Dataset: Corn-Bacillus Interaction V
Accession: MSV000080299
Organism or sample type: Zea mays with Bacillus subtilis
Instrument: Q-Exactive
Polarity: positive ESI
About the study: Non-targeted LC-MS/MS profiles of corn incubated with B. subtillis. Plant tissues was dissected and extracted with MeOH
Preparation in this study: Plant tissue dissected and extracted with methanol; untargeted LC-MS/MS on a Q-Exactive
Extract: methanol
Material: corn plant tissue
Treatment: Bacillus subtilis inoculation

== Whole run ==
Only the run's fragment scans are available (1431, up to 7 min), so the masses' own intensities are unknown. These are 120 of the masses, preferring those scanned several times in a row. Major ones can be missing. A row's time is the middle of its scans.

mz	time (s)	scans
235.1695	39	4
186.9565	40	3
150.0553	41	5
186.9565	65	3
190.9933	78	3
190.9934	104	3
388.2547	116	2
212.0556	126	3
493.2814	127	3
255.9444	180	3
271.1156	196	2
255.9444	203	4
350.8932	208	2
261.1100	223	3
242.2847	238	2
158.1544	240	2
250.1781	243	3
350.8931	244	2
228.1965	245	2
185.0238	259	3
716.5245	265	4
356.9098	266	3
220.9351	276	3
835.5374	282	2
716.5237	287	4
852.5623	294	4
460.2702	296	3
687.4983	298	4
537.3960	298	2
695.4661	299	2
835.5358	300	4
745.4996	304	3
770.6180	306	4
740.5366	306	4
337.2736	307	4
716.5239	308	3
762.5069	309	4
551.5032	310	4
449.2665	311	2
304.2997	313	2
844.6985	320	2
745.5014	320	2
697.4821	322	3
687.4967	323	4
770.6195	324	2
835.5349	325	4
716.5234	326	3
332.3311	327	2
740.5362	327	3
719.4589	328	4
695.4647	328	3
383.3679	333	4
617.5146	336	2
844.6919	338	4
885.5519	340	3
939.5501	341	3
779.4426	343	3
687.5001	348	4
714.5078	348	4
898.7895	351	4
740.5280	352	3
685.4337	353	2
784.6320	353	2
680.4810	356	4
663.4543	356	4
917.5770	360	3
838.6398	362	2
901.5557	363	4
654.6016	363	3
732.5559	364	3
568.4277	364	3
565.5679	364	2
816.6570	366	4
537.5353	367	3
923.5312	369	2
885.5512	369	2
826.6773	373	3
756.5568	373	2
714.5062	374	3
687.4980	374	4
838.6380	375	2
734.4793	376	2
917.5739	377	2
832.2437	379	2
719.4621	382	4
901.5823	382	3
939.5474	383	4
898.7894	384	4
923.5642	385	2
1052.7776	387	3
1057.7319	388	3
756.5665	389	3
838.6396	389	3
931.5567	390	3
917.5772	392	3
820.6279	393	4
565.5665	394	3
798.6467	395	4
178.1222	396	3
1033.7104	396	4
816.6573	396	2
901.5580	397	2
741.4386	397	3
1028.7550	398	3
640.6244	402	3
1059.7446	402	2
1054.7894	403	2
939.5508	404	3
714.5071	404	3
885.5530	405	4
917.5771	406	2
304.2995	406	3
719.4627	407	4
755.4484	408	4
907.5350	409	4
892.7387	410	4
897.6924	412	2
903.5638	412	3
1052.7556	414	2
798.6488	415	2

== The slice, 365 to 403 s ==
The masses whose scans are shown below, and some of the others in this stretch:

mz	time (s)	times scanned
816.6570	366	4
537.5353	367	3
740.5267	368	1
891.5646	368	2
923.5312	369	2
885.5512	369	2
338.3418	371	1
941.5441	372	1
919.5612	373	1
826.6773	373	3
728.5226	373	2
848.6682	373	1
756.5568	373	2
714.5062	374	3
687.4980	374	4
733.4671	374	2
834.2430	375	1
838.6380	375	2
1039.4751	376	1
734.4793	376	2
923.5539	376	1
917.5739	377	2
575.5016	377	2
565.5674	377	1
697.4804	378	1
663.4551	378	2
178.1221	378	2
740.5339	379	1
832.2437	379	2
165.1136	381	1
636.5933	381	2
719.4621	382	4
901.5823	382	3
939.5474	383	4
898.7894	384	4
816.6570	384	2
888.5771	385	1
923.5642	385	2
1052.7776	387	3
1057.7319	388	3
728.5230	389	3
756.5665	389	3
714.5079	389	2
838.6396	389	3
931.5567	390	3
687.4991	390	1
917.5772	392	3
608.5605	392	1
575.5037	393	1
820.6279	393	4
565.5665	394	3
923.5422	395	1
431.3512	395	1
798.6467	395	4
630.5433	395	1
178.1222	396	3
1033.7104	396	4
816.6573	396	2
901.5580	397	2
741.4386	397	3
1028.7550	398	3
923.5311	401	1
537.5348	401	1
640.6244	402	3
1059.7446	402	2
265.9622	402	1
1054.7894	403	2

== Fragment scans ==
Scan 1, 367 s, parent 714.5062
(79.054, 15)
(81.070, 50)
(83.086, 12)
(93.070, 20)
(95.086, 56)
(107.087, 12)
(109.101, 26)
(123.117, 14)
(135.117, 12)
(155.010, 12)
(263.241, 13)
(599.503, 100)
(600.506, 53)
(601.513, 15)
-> Ion formula probably C39H73NO8P+.
Assigned peaks:
155.010 = C3H8O5P+
135.117 = C10H15+
123.117 = C9H15+
109.101 = C8H13+
95.086 = C7H11+
93.070 = C7H9+
83.086 = C6H11+
81.070 = C6H9+
79.054 = C6H7+

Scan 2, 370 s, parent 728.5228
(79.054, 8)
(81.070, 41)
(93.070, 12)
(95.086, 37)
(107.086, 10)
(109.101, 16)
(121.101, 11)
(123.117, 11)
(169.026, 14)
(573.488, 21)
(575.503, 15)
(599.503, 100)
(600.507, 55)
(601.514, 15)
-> Likely CCCCCC=CCC=CCCCCCCCC(=O)OCC(COP(=O)(O)OC)OC(=O)CCCCCCCC=CCC=CCCCCC or a close isomer (C40H71O8P, [M+NH4]+).
Assigned peaks:
599.503 = C39H67O4+
575.503 = C37H67O4+
573.488 = C37H65O4+
169.026 = C4H10O5P+
123.117 = C9H15+
121.101 = C9H13+
109.101 = C8H13+
107.086 = C8H11+
95.086 = C7H11+
93.070 = C7H9+
81.070 = C6H9+
79.054 = C6H7+

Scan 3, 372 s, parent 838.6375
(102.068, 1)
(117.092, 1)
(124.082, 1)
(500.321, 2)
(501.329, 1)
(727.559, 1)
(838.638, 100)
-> Probably HexCer 40:1;O4, C46H89NO10, as [M+Na]+. Another ion of the same compound would help confirm this.
Assigned peaks:
838.638 = C46H89NNaO10+ precursor
117.092 = C6H13O2+

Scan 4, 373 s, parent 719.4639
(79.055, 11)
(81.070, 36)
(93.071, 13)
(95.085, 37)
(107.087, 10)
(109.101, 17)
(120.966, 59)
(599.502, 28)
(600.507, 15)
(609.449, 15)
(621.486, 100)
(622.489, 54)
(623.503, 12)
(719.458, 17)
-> Ion formula probably C39H69NaO8P+.
Assigned peaks:
719.458 = C39H69NaO8P+ precursor
623.503 = C39H68NaO4+ (HO4P lost)
621.486 = C39H66NaO4+ (H3PO4 lost)
599.502 = C37H68NaO4+
109.101 = C8H13+
95.085 = C7H11+
93.071 = C7H9+
81.070 = C6H9+
79.055 = C6H7+

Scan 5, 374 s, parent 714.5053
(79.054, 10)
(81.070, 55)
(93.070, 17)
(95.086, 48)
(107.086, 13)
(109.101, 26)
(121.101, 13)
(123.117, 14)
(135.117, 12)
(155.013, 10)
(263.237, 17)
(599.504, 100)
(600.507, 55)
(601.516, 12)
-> Composition C39H73NO8P+; not identified further. Class: Glycerophospholipids.
Assigned peaks:
263.237 = C18H31O+
135.117 = C10H15+
123.117 = C9H15+
121.101 = C9H13+
109.101 = C8H13+
107.086 = C8H11+
95.086 = C7H11+
93.070 = C7H9+
81.070 = C6H9+
79.054 = C6H7+

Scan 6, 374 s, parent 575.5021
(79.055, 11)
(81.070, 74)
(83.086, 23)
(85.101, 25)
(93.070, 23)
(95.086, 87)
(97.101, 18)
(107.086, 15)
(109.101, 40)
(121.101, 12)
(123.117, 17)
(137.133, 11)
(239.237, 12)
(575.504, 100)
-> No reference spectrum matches. Tentative formulas, best first: C37H67O4+, score 0.55. Assuming C37H67O4+: assigned product ions: 239.237 C16H31O+, 137.133 C10H17+, 123.117 C9H15+, 121.101 C9H13+, 109.101 C8H13+, 107.086 C8H11+, 97.101 C7H13+, 95.086 C7H11+, 93.070 C7H9+, 85.101 C6H13+, 83.086 C6H11+, 81.070 C6H9+, 79.055 C6H7+.

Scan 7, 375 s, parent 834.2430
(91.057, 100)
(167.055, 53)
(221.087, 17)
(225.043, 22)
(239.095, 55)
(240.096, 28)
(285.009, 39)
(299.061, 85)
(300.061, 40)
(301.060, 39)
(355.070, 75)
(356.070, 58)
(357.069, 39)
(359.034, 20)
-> Reads as siloxane background ion.

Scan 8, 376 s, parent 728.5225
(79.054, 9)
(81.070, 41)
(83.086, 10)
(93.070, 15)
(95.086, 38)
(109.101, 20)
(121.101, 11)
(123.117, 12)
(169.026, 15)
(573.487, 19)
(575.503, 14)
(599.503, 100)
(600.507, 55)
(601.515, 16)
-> Likely CCCCCC=CCC=CCCCCCCCC(=O)OCC(COP(=O)(O)OC)OC(=O)CCCCCCCC=CCC=CCCCCC or a close isomer (C40H71O8P, [M+NH4]+).
Assigned peaks:
599.503 = C39H67O4+
575.503 = C37H67O4+
573.487 = C37H65O4+
169.026 = C4H10O5P+
123.117 = C9H15+
121.101 = C9H13+
109.101 = C8H13+
95.086 = C7H11+
93.070 = C7H9+
83.086 = C6H11+
81.070 = C6H9+
79.054 = C6H7+

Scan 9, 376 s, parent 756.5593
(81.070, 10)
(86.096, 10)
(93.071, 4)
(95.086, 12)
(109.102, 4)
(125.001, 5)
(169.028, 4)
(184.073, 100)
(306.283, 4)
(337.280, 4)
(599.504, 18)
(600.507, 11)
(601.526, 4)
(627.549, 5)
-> C42H79NO8P+; most likely C42H78NO8P as [M+H]+. No structure assigned. A better scan would help confirm this.
Assigned peaks:
627.549 = C38H76O4P+
599.504 = C39H67O4+
184.073 = C5H15NO4P+
95.086 = C7H11+
86.096 = C5H12N+
81.070 = C6H9+

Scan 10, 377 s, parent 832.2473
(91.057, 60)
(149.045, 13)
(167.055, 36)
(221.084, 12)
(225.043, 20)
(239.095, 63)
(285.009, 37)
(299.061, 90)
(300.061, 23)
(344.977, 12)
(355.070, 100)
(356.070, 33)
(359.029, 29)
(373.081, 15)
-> Reads as siloxane background ion.

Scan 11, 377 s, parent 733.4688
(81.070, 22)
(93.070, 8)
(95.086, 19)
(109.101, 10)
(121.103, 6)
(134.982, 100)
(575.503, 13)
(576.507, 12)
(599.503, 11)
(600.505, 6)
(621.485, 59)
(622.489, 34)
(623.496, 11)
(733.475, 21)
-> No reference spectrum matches. No confident formula. Small ions: 109.101 C8H13+, 95.086 C7H11+, 93.070 C7H9+, 81.070 C6H9+.

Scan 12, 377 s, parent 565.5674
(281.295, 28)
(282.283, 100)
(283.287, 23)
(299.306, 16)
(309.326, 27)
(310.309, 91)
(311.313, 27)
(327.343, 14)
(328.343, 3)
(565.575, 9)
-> Composition C36H73N2O2+; not identified further.

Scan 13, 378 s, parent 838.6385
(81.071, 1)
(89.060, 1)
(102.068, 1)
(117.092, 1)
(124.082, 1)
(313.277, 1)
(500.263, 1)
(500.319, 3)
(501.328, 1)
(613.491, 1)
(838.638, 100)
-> Probably HexCer 40:1;O4, C46H89NO10, as [M+Na]+. Another ion of the same compound would help confirm this.
Assigned peaks:
838.638 = C46H89NNaO10+ precursor
313.277 = C22H35N+•
81.071 = C6H9+

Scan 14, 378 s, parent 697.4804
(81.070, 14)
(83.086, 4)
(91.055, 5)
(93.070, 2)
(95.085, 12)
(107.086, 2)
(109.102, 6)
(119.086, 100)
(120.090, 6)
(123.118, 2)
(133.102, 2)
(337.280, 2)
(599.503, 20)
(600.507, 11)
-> C39H70O8P+; most likely C39H69O8P as [M+H]+. No structure assigned. Class: Glycerophospholipids.
Assigned peaks:
599.503 = C39H67O4+ (H3PO4 lost)
119.086 = C9H11+
109.102 = C8H13+
95.085 = C7H11+
91.055 = C7H7+
81.070 = C6H9+

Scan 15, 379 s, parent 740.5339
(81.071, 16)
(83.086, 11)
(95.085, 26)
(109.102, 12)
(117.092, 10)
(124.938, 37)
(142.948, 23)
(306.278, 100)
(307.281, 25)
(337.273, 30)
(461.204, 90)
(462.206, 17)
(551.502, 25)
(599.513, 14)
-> Ion formula probably C41H74NO10+. A better scan would help confirm this.
Assigned peaks:
551.502 = C35H67O4+
337.273 = C21H37O3+
306.278 = C20H36NO+
95.085 = C7H11+
83.086 = C6H11+
81.071 = C6H9+

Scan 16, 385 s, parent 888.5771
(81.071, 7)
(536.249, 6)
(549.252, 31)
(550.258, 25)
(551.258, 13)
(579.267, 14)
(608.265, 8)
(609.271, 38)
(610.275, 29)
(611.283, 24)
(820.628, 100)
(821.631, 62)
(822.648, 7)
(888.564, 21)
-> Ion formula probably C55H75N4O6+. What was isolated is the M+1 isotope of that ion.

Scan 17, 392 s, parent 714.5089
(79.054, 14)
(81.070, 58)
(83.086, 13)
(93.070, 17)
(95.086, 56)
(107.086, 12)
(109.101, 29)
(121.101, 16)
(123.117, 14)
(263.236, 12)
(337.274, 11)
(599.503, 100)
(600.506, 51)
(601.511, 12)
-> Ion formula probably C39H73NO8P+.
Assigned peaks:
337.274 = C21H37O3+
263.236 = C18H31O+
123.117 = C9H15+
121.101 = C9H13+
109.101 = C8H13+
107.086 = C8H11+
95.086 = C7H11+
93.070 = C7H9+
83.086 = C6H11+
81.070 = C6H9+
79.054 = C6H7+

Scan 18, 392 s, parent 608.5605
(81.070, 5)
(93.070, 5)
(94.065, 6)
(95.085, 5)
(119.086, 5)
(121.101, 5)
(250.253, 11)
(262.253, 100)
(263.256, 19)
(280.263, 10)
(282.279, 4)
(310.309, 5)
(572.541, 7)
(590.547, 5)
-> Tentatively the lipid Cer 38:2;O3 (C38H73NO4, [M+H]+).
Assigned peaks:
572.541 = C38H70NO2+ (2 H2O lost)
310.309 = C20H40NO+
282.279 = C18H36NO+
280.263 = C18H34NO+
262.253 = C18H32N+
250.253 = C17H32N+
121.101 = C9H13+
119.086 = C9H11+
95.085 = C7H11+
94.065 = C6H8N+
93.070 = C7H9+
81.070 = C6H9+

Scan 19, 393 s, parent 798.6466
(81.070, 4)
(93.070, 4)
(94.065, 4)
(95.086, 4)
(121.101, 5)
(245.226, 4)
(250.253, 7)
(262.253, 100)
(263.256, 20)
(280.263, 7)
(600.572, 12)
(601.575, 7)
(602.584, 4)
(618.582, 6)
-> Tentatively the lipid HexCer 40:2;O3 (C46H87NO9, [M+H]+).
Assigned peaks:
618.582 = C40H76NO3+
601.575 = C37H77O5+
600.572 = C40H74NO2+
280.263 = C18H34NO+
262.253 = C18H32N+
250.253 = C17H32N+
245.226 = C18H29+
121.101 = C9H13+
95.086 = C7H11+
94.065 = C6H8N+
81.070 = C6H9+

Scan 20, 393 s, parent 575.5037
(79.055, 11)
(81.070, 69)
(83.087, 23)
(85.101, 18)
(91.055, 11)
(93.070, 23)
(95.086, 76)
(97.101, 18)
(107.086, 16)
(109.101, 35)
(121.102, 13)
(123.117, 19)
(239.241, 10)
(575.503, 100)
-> Ion formula probably C37H67O4+. This spectrum alone may not be enough to confirm it.
Assigned peaks:
575.503 = C37H67O4+ precursor
123.117 = C9H15+
109.101 = C8H13+
107.086 = C8H11+
97.101 = C7H13+
95.086 = C7H11+
93.070 = C7H9+
91.055 = C7H7+
85.101 = C6H13+
83.087 = C6H11+
81.070 = C6H9+
79.055 = C6H7+

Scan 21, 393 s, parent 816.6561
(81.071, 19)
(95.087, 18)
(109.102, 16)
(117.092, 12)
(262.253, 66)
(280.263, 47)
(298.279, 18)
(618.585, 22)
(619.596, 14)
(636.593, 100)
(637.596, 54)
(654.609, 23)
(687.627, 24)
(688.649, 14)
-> C46H90NO10+; most likely C46H89NO10 as [M+H]+. No structure assigned.
Assigned peaks:
688.649 = C41H86NO6+
687.627 = C45H83O4+
636.593 = C40H78NO4+
618.585 = C40H76NO3+
280.263 = C18H34NO+
262.253 = C18H32N+
95.087 = C7H11+
81.071 = C6H9+

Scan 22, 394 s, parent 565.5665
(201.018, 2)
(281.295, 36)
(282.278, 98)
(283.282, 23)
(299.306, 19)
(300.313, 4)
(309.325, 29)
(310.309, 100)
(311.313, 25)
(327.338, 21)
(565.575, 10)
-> Likely N-[2-(hexadecanoylamino)ethyl]octadecanamide, CCCCCCCCCCCCCCCCCC(=O)NCCNC(=O)CCCCCCCCCCCCCCC or a close isomer (C36H72N2O2, [M+H]+). Class: Fatty Acyls.
Assigned peaks:
327.338 = C20H43N2O+
310.309 = C20H40NO+
309.325 = C20H41N2+
299.306 = C18H39N2O+
282.278 = C18H36NO+
281.295 = C18H37N2+

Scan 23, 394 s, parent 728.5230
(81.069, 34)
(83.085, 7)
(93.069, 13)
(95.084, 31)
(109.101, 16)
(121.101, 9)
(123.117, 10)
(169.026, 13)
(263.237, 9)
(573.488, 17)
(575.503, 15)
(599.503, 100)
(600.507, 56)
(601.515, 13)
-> Likely CCCCCC=CCC=CCCCCCCCC(=O)OCC(COP(=O)(O)OC)OC(=O)CCCCCCCC=CCC=CCCCCC or a close isomer (C40H71O8P, [M+NH4]+).
Assigned peaks:
599.503 = C39H67O4+
575.503 = C37H67O4+
573.488 = C37H65O4+
263.237 = C18H31O+
169.026 = C4H10O5P+
123.117 = C9H15+
121.101 = C9H13+
109.101 = C8H13+
83.085 = C6H11+
81.069 = C6H9+

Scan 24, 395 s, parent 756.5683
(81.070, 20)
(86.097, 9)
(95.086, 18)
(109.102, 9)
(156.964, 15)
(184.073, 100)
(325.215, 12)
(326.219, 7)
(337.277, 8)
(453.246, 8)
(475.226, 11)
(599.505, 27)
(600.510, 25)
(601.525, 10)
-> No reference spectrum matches. No confident formula. Small ions: 95.086 C7H11+, 86.097 C5H12N+, 81.070 C6H9+.

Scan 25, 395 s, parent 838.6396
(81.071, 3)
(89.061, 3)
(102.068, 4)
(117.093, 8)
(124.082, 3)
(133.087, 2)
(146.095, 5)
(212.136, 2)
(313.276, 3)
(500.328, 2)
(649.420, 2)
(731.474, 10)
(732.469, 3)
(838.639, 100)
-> Ion formula probably C46H89NNaO10+. Another ion of the same compound would help confirm this.

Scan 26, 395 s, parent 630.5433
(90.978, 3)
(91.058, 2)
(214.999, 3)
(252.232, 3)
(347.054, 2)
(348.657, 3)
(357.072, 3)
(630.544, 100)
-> Comes out with scan 18, and the two masses fit one molecule, C38H73NO4, as [M+H]+ there and [M+Na]+ here. The ion is then C38H73NNaO4+.

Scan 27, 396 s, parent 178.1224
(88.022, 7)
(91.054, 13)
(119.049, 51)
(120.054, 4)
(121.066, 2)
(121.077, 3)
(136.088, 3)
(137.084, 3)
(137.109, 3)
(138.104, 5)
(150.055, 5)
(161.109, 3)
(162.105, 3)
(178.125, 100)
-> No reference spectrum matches. Tentative formulas, best first: C11H16NO+, score 0.39. Losses from the precursor: C3H9N to 119.049. Small ions: 91.054 C7H7+. Possible markers: 91.054 (benzyl or tropylium).

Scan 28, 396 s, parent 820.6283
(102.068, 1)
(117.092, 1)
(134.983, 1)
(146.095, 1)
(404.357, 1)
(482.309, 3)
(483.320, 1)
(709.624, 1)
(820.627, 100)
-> Appears at about the same time as scan 19, and the two masses fit one molecule, C46H87NO9, as [M+H]+ there and [M+Na]+ here. Probably HexCer 40:2;O3, C46H87NO9, as [M+Na]+. Another ion of the same compound would help confirm this.
Assigned peaks:
820.627 = C46H87NNaO9+ precursor
483.320 = C26H45NO7+•
146.095 = C8H13NNa+
117.092 = C6H13O2+

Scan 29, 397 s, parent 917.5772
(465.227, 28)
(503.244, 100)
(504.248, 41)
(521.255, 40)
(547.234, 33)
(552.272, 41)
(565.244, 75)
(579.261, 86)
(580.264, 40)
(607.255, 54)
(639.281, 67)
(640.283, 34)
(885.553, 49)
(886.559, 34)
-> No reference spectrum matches. No confident formula. Losses from the precursor: CH4O to 885.553.

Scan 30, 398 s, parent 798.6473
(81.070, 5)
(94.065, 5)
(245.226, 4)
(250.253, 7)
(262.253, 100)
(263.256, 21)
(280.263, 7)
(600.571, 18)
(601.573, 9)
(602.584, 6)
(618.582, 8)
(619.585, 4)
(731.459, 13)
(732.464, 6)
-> Elutes with scan 28, and together they fit one molecule, C46H87NO9, as [M+Na]+ there and [M+H]+ here. Tentatively the lipid HexCer 40:2;O3 (C46H87NO9, [M+H]+). A better scan would help confirm this.
Assigned peaks:
619.585 = C44H75O+
618.582 = C40H76NO3+
602.584 = C40H76NO2+
600.571 = C40H74NO2+
280.263 = C18H34NO+
262.253 = C18H32N+
250.253 = C17H32N+
245.226 = C18H29+
94.065 = C6H8N+
81.070 = C6H9+

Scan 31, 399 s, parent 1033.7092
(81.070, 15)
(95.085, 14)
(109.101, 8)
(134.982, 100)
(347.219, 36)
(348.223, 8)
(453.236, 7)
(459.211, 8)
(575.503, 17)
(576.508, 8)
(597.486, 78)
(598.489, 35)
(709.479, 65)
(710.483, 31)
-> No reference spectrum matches. No confident formula. Small ions: 109.101 C8H13+, 95.085 C7H11+, 81.070 C6H9+.

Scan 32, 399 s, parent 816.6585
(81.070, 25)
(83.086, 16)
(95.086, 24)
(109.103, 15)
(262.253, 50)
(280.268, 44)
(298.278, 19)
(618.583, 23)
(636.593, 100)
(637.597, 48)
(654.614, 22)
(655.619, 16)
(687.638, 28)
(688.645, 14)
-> C46H90NO10+; most likely C46H89NO10 as [M+H]+. No structure assigned.
Assigned peaks:
688.645 = C41H86NO6+
636.593 = C40H78NO4+
618.583 = C40H76NO3+
262.253 = C18H32N+
95.086 = C7H11+
83.086 = C6H11+
81.070 = C6H9+

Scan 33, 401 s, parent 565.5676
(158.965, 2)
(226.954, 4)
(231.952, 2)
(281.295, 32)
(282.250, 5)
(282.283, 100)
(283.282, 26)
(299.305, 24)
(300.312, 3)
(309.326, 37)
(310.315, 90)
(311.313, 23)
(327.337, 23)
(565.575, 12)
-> Composition C36H73N2O2+; not identified further. A better scan would help confirm this. Much of the strong signal is not assigned to this ion.

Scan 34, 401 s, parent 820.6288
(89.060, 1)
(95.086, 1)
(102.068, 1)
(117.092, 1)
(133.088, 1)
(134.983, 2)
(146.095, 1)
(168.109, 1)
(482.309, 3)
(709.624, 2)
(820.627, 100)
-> Elutes with scan 19, and the two masses fit one molecule, C46H87NO9, as [M+H]+ there and [M+Na]+ here. Probably HexCer 40:2;O3, C46H87NO9, as [M+Na]+. Another ion of the same compound would help confirm this.
Assigned peaks:
820.627 = C46H87NNaO9+ precursor
117.092 = C6H13O2+
95.086 = C7H11+

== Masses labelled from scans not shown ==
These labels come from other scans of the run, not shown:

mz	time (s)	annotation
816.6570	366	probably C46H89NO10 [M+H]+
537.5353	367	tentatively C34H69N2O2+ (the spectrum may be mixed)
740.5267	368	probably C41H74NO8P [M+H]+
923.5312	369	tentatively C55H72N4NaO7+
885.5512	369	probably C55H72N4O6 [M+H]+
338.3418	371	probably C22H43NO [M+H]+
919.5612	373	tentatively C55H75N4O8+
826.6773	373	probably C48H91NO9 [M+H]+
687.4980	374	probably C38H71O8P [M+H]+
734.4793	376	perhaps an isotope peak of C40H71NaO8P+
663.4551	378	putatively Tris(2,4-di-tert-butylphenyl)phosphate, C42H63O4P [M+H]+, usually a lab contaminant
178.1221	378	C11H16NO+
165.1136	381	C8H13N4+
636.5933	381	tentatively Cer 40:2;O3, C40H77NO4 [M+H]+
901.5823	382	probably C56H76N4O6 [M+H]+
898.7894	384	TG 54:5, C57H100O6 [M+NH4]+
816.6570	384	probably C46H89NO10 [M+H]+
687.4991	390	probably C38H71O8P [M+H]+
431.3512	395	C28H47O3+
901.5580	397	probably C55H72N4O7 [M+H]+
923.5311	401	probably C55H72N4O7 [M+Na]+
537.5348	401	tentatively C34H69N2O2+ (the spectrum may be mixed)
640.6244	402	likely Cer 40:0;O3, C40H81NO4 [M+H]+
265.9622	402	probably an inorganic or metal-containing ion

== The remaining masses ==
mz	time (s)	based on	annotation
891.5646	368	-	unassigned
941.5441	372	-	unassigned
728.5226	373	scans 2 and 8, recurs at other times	likely CCCCCC=CCC=CCCCCCCCC(=O)OCC(COP(=O)(O)OC)OC(=O)CCCCCCCC=CCC=CCCCCC or an isomer, C40H71O8P [M+NH4]+ (perhaps background, or a peak's tail)
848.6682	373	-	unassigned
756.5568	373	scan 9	probably C42H78NO8P [M+H]+
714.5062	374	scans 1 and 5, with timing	probably [M+NH4]+ of the molecule that gives 697.4804 (C39H69O8P)
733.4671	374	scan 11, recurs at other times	unassigned (perhaps background, or a peak's tail)
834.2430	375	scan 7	probably a siloxane background ion
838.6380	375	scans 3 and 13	likely HexCer 40:1;O4, C46H89NO10 [M+Na]+
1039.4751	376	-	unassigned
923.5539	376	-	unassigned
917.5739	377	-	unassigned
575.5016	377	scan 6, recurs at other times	unassigned (perhaps background, or a peak's tail)
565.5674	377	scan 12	probably C36H73N2O2+
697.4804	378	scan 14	probably C39H69O8P [M+H]+
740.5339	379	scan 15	tentatively C41H74NO10+
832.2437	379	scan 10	probably a siloxane background ion
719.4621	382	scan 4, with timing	probably [M+Na]+ of the molecule that gives 697.4804 (C39H69O8P)
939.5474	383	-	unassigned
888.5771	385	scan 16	perhaps an isotope peak of C55H75N4O6+
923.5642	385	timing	probably [M+Na]+ of the molecule that gives 901.5823 (C56H76N4O6)
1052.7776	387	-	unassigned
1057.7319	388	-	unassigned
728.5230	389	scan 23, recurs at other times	likely CCCCCC=CCC=CCCCCCCCC(=O)OCC(COP(=O)(O)OC)OC(=O)CCCCCCCC=CCC=CCCCCC or an isomer, C40H71O8P [M+NH4]+ (perhaps background, or a peak's tail)
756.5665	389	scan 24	unassigned
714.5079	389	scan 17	tentatively C39H73NO8P+
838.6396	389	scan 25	tentatively C46H89NNaO10+
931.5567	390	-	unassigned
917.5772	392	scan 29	unassigned
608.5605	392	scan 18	tentatively Cer 38:2;O3, C38H73NO4 [M+H]+
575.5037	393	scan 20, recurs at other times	tentatively C37H67O4+ (perhaps background, or a peak's tail)
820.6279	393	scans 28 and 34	likely HexCer 40:2;O3, C46H87NO9 [M+Na]+
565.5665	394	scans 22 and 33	likely N-[2-(hexadecanoylamino)ethyl]octadecanamide or an isomer, C36H72N2O2 [M+H]+, usually a lab contaminant
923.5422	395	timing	probably [M+Na]+ of the molecule that gives 901.5580 (C55H72N4O7)
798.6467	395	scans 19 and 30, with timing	probably [M+H]+ of the molecule that gives 820.6279 (likely HexCer 40:2;O3)
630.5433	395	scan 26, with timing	probably [M+Na]+ of the molecule that gives 608.5605 (tentatively Cer 38:2;O3)
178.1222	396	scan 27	unassigned
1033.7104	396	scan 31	unassigned
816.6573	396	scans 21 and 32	probably C46H89NO10 [M+H]+
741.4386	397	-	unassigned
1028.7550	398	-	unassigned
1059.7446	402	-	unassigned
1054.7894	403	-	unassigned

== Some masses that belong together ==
- At 378 s, 3 masses probably come from one molecule, C39H69O8P: 697.4804 [M+H]+, 719.4621 [M+Na]+ and 714.5062 [M+NH4]+.
- At 382 s, 2 masses probably come from one molecule, C56H76N4O6: 901.5823 [M+H]+ and 923.5642 [M+Na]+.
- At 392 s, 2 masses probably come from one molecule, tentatively Cer 38:2;O3 (C38H73NO4): 608.5605 [M+H]+ and 630.5433 [M+Na]+.
- At 393 s, 2 masses probably come from one molecule, likely HexCer 40:2;O3 (C46H87NO9): 820.6279 [M+Na]+ and 798.6467 [M+H]+.
- At 397 s, 2 masses probably come from one molecule, C55H72N4O7: 901.5580 [M+H]+ and 923.5422 [M+Na]+.